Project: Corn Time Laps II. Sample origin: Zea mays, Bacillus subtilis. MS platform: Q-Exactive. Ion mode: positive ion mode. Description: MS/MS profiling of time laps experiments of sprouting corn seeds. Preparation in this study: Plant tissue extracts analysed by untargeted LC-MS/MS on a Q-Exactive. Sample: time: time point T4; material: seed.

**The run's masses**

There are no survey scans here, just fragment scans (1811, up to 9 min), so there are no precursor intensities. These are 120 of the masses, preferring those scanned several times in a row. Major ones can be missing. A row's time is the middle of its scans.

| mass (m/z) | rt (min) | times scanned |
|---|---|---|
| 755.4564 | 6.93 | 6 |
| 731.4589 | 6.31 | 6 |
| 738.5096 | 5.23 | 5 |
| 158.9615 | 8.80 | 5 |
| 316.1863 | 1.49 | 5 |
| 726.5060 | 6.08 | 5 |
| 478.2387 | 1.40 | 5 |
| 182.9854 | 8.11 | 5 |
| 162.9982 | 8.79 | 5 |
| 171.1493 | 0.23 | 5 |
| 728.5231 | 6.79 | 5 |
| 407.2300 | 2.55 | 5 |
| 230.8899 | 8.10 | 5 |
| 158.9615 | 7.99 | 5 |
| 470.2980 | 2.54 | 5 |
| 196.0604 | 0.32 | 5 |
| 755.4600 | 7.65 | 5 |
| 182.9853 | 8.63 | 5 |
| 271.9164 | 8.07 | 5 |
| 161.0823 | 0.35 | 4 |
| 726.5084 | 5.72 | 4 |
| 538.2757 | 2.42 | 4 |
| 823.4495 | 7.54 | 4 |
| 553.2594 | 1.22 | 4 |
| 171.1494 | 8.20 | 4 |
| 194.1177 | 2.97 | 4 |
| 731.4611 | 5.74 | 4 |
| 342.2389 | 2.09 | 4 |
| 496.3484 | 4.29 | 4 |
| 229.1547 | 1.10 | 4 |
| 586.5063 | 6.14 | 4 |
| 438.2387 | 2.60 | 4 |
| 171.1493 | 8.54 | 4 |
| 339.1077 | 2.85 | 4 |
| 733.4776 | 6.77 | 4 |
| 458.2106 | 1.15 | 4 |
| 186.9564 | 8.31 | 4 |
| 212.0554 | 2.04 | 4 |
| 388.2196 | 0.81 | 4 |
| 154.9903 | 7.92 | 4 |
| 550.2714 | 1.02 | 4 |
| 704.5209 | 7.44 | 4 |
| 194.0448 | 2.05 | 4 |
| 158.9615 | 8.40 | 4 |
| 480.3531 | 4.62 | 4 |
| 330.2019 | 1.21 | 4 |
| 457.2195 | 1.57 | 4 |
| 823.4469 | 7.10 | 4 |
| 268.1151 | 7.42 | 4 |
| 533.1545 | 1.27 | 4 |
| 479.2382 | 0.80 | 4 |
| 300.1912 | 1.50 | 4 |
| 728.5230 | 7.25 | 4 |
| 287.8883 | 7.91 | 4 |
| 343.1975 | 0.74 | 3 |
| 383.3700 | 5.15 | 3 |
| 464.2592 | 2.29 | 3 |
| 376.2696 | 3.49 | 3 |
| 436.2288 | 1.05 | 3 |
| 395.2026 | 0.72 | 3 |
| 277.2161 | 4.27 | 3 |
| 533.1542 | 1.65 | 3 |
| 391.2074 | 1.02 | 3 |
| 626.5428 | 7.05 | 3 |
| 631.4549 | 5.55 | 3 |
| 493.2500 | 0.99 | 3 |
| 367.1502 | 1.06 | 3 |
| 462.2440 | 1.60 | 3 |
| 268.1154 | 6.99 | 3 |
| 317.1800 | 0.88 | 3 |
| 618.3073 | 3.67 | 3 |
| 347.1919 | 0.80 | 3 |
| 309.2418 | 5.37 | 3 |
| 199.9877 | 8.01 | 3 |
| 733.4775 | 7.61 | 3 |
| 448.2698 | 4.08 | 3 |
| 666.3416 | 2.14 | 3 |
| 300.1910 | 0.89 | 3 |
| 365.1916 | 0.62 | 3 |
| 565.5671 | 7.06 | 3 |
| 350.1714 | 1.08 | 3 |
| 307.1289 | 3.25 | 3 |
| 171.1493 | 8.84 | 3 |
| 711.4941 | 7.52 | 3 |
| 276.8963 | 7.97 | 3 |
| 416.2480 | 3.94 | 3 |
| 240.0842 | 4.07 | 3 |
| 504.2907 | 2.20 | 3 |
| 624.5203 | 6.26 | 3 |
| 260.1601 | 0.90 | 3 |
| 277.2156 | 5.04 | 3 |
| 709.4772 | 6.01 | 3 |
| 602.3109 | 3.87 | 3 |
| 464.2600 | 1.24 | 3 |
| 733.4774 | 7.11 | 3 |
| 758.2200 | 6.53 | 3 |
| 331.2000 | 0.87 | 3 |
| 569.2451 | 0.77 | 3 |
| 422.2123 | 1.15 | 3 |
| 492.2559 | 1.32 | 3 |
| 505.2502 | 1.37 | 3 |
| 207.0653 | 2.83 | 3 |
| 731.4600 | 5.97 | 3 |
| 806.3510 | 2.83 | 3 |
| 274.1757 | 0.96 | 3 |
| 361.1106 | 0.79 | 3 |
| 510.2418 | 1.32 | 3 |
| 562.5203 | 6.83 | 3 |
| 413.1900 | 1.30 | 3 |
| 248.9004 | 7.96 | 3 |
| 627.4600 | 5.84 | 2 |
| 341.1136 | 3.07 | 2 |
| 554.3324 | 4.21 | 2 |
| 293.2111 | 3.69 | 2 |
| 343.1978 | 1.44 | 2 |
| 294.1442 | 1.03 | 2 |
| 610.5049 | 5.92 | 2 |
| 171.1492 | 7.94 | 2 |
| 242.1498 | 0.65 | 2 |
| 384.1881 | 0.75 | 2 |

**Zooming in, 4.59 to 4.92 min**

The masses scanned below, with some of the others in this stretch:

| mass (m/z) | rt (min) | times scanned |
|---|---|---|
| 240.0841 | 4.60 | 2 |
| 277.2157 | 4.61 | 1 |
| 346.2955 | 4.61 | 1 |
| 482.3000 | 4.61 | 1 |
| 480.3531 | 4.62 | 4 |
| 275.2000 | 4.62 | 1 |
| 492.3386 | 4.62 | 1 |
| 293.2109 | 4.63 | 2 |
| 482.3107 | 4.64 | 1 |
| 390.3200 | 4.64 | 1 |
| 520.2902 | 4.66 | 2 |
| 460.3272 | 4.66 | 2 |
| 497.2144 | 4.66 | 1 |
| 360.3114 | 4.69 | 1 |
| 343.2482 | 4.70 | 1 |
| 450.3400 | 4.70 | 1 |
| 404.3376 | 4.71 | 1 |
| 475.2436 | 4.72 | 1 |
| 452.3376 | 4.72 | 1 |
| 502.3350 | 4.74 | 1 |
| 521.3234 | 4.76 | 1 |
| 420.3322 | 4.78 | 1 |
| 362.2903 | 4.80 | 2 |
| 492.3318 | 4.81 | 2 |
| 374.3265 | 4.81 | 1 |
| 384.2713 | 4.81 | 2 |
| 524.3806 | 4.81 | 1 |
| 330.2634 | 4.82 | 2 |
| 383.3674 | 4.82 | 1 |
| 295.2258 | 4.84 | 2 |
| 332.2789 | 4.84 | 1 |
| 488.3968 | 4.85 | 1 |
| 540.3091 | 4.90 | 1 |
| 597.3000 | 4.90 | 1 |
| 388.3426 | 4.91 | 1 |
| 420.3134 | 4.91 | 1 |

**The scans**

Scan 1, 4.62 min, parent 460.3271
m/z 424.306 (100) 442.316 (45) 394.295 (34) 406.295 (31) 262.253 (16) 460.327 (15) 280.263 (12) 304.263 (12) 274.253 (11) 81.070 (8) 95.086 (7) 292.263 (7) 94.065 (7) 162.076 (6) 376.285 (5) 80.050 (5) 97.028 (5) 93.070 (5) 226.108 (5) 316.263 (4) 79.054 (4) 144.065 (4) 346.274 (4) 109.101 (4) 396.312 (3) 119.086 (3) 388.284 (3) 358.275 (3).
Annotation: Assigned ions: 442.316 C24H44NO6+, 424.306 C24H42NO5+, 394.295 C23H40NO4+. C24H46NO7+; most likely C24H45NO7 as [M+H]+. No structure assigned. Confidence 0.70.

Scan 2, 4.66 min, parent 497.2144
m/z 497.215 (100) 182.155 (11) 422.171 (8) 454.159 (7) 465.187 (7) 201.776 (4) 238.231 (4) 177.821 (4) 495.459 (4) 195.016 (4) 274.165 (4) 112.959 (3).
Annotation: Tentative composition C26H34NaO8+.

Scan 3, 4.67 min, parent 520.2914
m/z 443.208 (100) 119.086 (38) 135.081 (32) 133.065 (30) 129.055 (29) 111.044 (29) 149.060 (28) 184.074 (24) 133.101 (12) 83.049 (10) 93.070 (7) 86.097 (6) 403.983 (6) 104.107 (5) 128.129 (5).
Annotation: C28H42NO8+; most likely C28H38O8 as [M+NH4]+. No structure assigned. Confidence 0.77.

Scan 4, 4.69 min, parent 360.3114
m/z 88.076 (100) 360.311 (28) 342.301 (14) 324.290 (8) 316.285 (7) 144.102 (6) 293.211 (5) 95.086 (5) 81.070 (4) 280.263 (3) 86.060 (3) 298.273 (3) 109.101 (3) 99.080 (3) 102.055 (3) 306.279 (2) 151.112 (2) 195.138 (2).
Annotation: Tentative composition C20H42NO4+. Confidence 0.71.

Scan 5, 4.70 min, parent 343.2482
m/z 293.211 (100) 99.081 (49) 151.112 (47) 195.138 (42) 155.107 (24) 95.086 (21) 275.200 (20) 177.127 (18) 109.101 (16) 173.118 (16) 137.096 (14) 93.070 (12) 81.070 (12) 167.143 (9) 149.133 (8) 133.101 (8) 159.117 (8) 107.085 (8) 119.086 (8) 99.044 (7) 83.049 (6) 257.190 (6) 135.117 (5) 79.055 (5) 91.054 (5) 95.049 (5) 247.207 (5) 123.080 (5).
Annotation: A weak lead: FA 18:2;O3 methyl ester, C19H34O5, [M+H]+. Confidence 0.51.

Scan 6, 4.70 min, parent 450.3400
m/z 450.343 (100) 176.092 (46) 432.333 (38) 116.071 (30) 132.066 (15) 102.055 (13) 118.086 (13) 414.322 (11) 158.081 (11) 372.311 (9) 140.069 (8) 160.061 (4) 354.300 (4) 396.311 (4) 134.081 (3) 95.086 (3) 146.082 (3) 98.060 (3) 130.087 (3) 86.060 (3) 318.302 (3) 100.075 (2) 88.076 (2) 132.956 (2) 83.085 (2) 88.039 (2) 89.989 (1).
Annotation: Fragments: 432.333 C23H46NO6+, 176.092 C7H14NO4+, 132.066 C5H10NO3+, 118.086 C5H12NO2+, 116.071 C5H10NO2+, 102.055 C4H8NO2+. C23H48NO7+; most likely C23H47NO7 as [M+H]+. No structure assigned. Confidence 0.78.

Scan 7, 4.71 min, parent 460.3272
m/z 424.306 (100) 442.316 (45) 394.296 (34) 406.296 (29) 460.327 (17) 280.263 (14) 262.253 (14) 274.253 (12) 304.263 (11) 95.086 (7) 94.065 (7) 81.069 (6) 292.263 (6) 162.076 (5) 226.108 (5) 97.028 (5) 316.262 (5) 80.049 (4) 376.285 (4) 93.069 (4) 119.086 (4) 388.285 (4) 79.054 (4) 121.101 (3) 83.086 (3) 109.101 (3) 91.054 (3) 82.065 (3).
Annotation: C24H46NO7+; most likely C24H45NO7 as [M+H]+. No structure assigned. Confidence 0.70.

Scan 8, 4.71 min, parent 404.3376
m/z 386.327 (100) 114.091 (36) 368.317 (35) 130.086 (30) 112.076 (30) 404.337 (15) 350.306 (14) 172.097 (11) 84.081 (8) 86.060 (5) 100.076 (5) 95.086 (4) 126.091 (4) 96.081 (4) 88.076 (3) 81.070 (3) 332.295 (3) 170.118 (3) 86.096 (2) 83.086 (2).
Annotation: C22H46NO5+; most likely C22H45NO5 as [M+H]+. No structure assigned. Confidence 0.95.

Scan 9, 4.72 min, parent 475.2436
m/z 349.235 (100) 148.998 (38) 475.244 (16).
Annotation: Fragment formulas: 349.235 C19H34NaO4+, 148.998 C2H7NaO4P+. Tentative composition C21H41NaO8P+. Confidence 0.52.

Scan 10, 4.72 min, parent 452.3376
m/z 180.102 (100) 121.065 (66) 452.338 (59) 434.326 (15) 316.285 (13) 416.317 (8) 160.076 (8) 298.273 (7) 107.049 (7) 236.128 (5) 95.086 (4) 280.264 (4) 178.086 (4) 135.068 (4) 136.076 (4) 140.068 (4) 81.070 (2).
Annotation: Assigned product ions: 180.102 C10H14NO2+, 121.065 C8H9O+. Tentative composition C26H46NO5+. Confidence 0.79.

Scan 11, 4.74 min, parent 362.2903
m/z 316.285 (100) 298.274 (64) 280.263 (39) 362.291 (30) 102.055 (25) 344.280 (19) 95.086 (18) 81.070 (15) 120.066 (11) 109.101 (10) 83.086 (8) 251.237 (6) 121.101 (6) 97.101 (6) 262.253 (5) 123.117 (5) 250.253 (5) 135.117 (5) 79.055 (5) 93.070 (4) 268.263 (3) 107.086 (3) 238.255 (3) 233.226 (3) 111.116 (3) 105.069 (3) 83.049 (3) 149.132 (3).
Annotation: C19H40NO5+; most likely C19H39NO5 as [M+H]+. No structure assigned. Confidence 0.98.

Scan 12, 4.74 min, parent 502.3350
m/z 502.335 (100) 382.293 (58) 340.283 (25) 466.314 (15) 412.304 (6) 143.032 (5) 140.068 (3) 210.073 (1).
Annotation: Tentative composition C24H49NNaO8+. Another ion of the same compound would help confirm this. Confidence 0.76.

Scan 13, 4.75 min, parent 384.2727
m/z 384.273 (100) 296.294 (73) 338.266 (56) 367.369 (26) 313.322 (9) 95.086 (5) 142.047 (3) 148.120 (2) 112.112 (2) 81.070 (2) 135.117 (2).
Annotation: Appears at about the same time as scan 11, and together they fit one molecule, C19H39NO5, as [M+H]+ there and [M+Na]+ here. Going by this scan only: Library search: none. Formula: undetermined. Neutral losses: CH2O2 to 338.266. By mass alone: 95.086 C7H11+.

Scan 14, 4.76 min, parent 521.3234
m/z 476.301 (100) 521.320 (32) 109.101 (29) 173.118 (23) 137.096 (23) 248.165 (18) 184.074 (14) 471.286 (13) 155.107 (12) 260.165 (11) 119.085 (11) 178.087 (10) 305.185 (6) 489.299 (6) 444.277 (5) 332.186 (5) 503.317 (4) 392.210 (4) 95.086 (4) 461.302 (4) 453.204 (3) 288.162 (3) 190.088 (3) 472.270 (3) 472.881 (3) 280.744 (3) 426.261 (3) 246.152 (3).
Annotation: C28H45N2O7+; most likely C28H44N2O7 as [M+H]+. No structure assigned. Confidence 0.89.

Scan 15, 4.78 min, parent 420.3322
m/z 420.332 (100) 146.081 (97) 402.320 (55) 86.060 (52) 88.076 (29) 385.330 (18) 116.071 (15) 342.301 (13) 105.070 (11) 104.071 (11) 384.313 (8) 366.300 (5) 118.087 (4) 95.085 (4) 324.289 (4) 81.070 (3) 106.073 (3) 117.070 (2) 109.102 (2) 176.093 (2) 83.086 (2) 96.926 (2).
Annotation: Assigned ions: 402.320 C22H44NO5+, 146.081 C6H12NO3+. C22H46NO6+; most likely C22H45NO6 as [M+H]+. No structure assigned. Confidence 0.94.

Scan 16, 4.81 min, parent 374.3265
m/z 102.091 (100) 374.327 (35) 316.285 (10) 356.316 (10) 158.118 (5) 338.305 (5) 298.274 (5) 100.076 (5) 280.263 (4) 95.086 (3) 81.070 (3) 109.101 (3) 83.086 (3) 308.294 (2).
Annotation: C21H44NO4+; most likely C21H43NO4 as [M+H]+. No structure assigned. Confidence 0.70.

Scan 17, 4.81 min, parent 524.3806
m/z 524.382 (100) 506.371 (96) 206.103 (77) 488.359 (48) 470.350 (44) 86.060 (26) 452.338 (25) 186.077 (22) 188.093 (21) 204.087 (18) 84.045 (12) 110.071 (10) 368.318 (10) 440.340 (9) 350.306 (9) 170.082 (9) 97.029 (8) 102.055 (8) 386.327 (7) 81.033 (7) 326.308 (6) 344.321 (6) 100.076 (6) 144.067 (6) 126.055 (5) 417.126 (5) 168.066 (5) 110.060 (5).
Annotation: Tentative composition C27H50N5O5+. Confidence 0.76.

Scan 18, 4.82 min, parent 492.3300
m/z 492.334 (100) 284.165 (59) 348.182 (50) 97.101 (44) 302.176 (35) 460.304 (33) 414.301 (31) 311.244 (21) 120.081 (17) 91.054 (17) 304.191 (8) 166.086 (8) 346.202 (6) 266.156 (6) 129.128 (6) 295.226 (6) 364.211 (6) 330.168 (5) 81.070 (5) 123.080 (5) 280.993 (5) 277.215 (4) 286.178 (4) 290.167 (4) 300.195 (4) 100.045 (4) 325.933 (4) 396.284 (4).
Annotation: Fragment formulas: 348.182 C19H26NO5+, 302.176 C18H24NO3+, 97.101 C7H13+. Tentative composition C28H46NO6+. Confidence 0.81.

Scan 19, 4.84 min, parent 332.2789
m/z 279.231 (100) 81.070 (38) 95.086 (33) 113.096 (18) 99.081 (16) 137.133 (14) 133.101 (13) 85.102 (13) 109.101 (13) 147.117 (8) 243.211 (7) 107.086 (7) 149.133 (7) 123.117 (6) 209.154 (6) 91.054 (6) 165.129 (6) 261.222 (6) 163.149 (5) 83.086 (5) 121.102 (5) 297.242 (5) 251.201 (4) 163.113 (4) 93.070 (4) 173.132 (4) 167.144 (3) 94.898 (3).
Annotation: C18H38NO4+; most likely C18H34O4 as [M+NH4]+. No structure assigned. Confidence 0.95.

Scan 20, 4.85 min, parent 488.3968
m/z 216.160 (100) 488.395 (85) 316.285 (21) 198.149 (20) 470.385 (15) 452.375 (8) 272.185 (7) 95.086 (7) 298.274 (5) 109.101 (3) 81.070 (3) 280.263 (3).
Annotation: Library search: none. Formula candidates: C27H54NO6+ 0.81. The first would be C27H53NO6 as [M+H]+. Neutral losses: H2O to 470.385. By mass alone: 95.086 C7H11+.

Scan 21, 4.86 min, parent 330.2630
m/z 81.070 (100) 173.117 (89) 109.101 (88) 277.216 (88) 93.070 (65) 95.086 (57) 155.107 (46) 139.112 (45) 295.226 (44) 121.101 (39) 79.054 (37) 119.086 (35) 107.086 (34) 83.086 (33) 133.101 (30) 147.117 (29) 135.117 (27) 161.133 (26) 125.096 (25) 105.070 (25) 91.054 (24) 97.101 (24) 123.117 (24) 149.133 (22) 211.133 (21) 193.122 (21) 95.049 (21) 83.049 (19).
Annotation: Peaks explained: 277.216 C18H29O2+, 173.117 C9H17O3+, 109.101 C8H13+, 95.086 C7H11+, 93.070 C7H9+, 81.070 C6H9+. Ion formula C18H36NO4+; adduct and structure open. Confidence 1.00.

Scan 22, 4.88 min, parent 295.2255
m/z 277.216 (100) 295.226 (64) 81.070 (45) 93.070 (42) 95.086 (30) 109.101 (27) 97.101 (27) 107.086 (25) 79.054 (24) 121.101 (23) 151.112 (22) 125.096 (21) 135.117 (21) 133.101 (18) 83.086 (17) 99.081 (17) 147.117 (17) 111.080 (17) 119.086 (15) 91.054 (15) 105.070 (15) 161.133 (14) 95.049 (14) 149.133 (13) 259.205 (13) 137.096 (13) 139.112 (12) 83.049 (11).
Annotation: Ion formula C18H31O3+; adduct and structure open. Confidence 1.00.

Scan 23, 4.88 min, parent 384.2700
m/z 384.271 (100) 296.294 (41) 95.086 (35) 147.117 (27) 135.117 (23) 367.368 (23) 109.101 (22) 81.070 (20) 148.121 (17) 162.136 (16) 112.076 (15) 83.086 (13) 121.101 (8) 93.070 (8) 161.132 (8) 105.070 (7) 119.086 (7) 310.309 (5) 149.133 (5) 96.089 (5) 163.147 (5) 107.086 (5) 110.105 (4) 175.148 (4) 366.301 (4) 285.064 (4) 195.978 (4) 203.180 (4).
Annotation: Comes out with scan 11, and the two masses fit one molecule, C19H39NO5, as [M+H]+ there and [M+Na]+ here. From this scan alone: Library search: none. Formula: undetermined. By mass alone: 147.117 C11H15+, 135.117 C10H15+, 109.101 C8H13+, 95.086 C7H11+, 81.070 C6H9+.

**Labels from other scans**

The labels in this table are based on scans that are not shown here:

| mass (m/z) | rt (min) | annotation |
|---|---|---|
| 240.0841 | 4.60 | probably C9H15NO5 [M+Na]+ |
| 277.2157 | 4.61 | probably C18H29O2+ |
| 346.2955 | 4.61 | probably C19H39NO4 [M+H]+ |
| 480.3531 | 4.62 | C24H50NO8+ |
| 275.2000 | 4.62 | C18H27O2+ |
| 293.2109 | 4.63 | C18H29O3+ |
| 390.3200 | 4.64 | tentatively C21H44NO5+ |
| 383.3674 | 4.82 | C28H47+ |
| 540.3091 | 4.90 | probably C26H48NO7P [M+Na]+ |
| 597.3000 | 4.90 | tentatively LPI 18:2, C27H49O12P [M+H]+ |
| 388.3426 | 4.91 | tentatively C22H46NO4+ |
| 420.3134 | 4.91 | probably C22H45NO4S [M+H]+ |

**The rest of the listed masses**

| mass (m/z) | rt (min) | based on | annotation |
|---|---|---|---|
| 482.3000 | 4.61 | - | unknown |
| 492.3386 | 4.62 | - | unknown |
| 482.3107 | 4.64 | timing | probably [M+Na]+ of the molecule that gives 460.3272 (C24H45NO7) |
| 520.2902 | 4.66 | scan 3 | probably C28H38O8 [M+NH4]+ |
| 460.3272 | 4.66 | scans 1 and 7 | probably C24H45NO7 [M+H]+ |
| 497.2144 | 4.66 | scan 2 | tentatively C26H34NaO8+ |
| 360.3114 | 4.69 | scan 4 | tentatively C20H42NO4+ |
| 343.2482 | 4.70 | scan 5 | tentatively FA 18:2;O3 methyl ester, C19H34O5 [M+H]+ |
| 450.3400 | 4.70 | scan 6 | probably C23H47NO7 [M+H]+ |
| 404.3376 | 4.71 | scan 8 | probably C22H45NO5 [M+H]+ |
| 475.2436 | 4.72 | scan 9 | tentatively C21H41NaO8P+ |
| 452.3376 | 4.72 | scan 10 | tentatively C26H46NO5+ |
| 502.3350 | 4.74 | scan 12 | tentatively C24H49NNaO8+ |
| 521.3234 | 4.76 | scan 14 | probably C28H44N2O7 [M+H]+ |
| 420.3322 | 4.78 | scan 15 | probably C22H45NO6 [M+H]+ |
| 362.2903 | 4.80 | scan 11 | probably C19H39NO5 [M+H]+ |
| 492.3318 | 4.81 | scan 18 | tentatively C28H46NO6+ |
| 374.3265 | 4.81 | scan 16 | probably C21H43NO4 [M+H]+ |
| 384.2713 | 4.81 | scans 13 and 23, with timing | probably [M+Na]+ of the molecule that gives 362.2903 (C19H39NO5) |
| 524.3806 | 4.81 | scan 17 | tentatively C27H50N5O5+ |
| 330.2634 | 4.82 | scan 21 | C18H36NO4+ |
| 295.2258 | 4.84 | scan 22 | C18H31O3+ |
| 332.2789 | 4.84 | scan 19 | probably C18H34O4 [M+NH4]+ |
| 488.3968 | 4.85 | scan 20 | unknown |

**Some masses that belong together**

- At 4.66 min, 2 masses probably come from one molecule, C24H45NO7: 460.3272 [M+H]+ and 482.3107 [M+Na]+.
- At 4.80 min, 2 masses probably come from one molecule, C19H39NO5: 362.2903 [M+H]+ and 384.2713 [M+Na]+.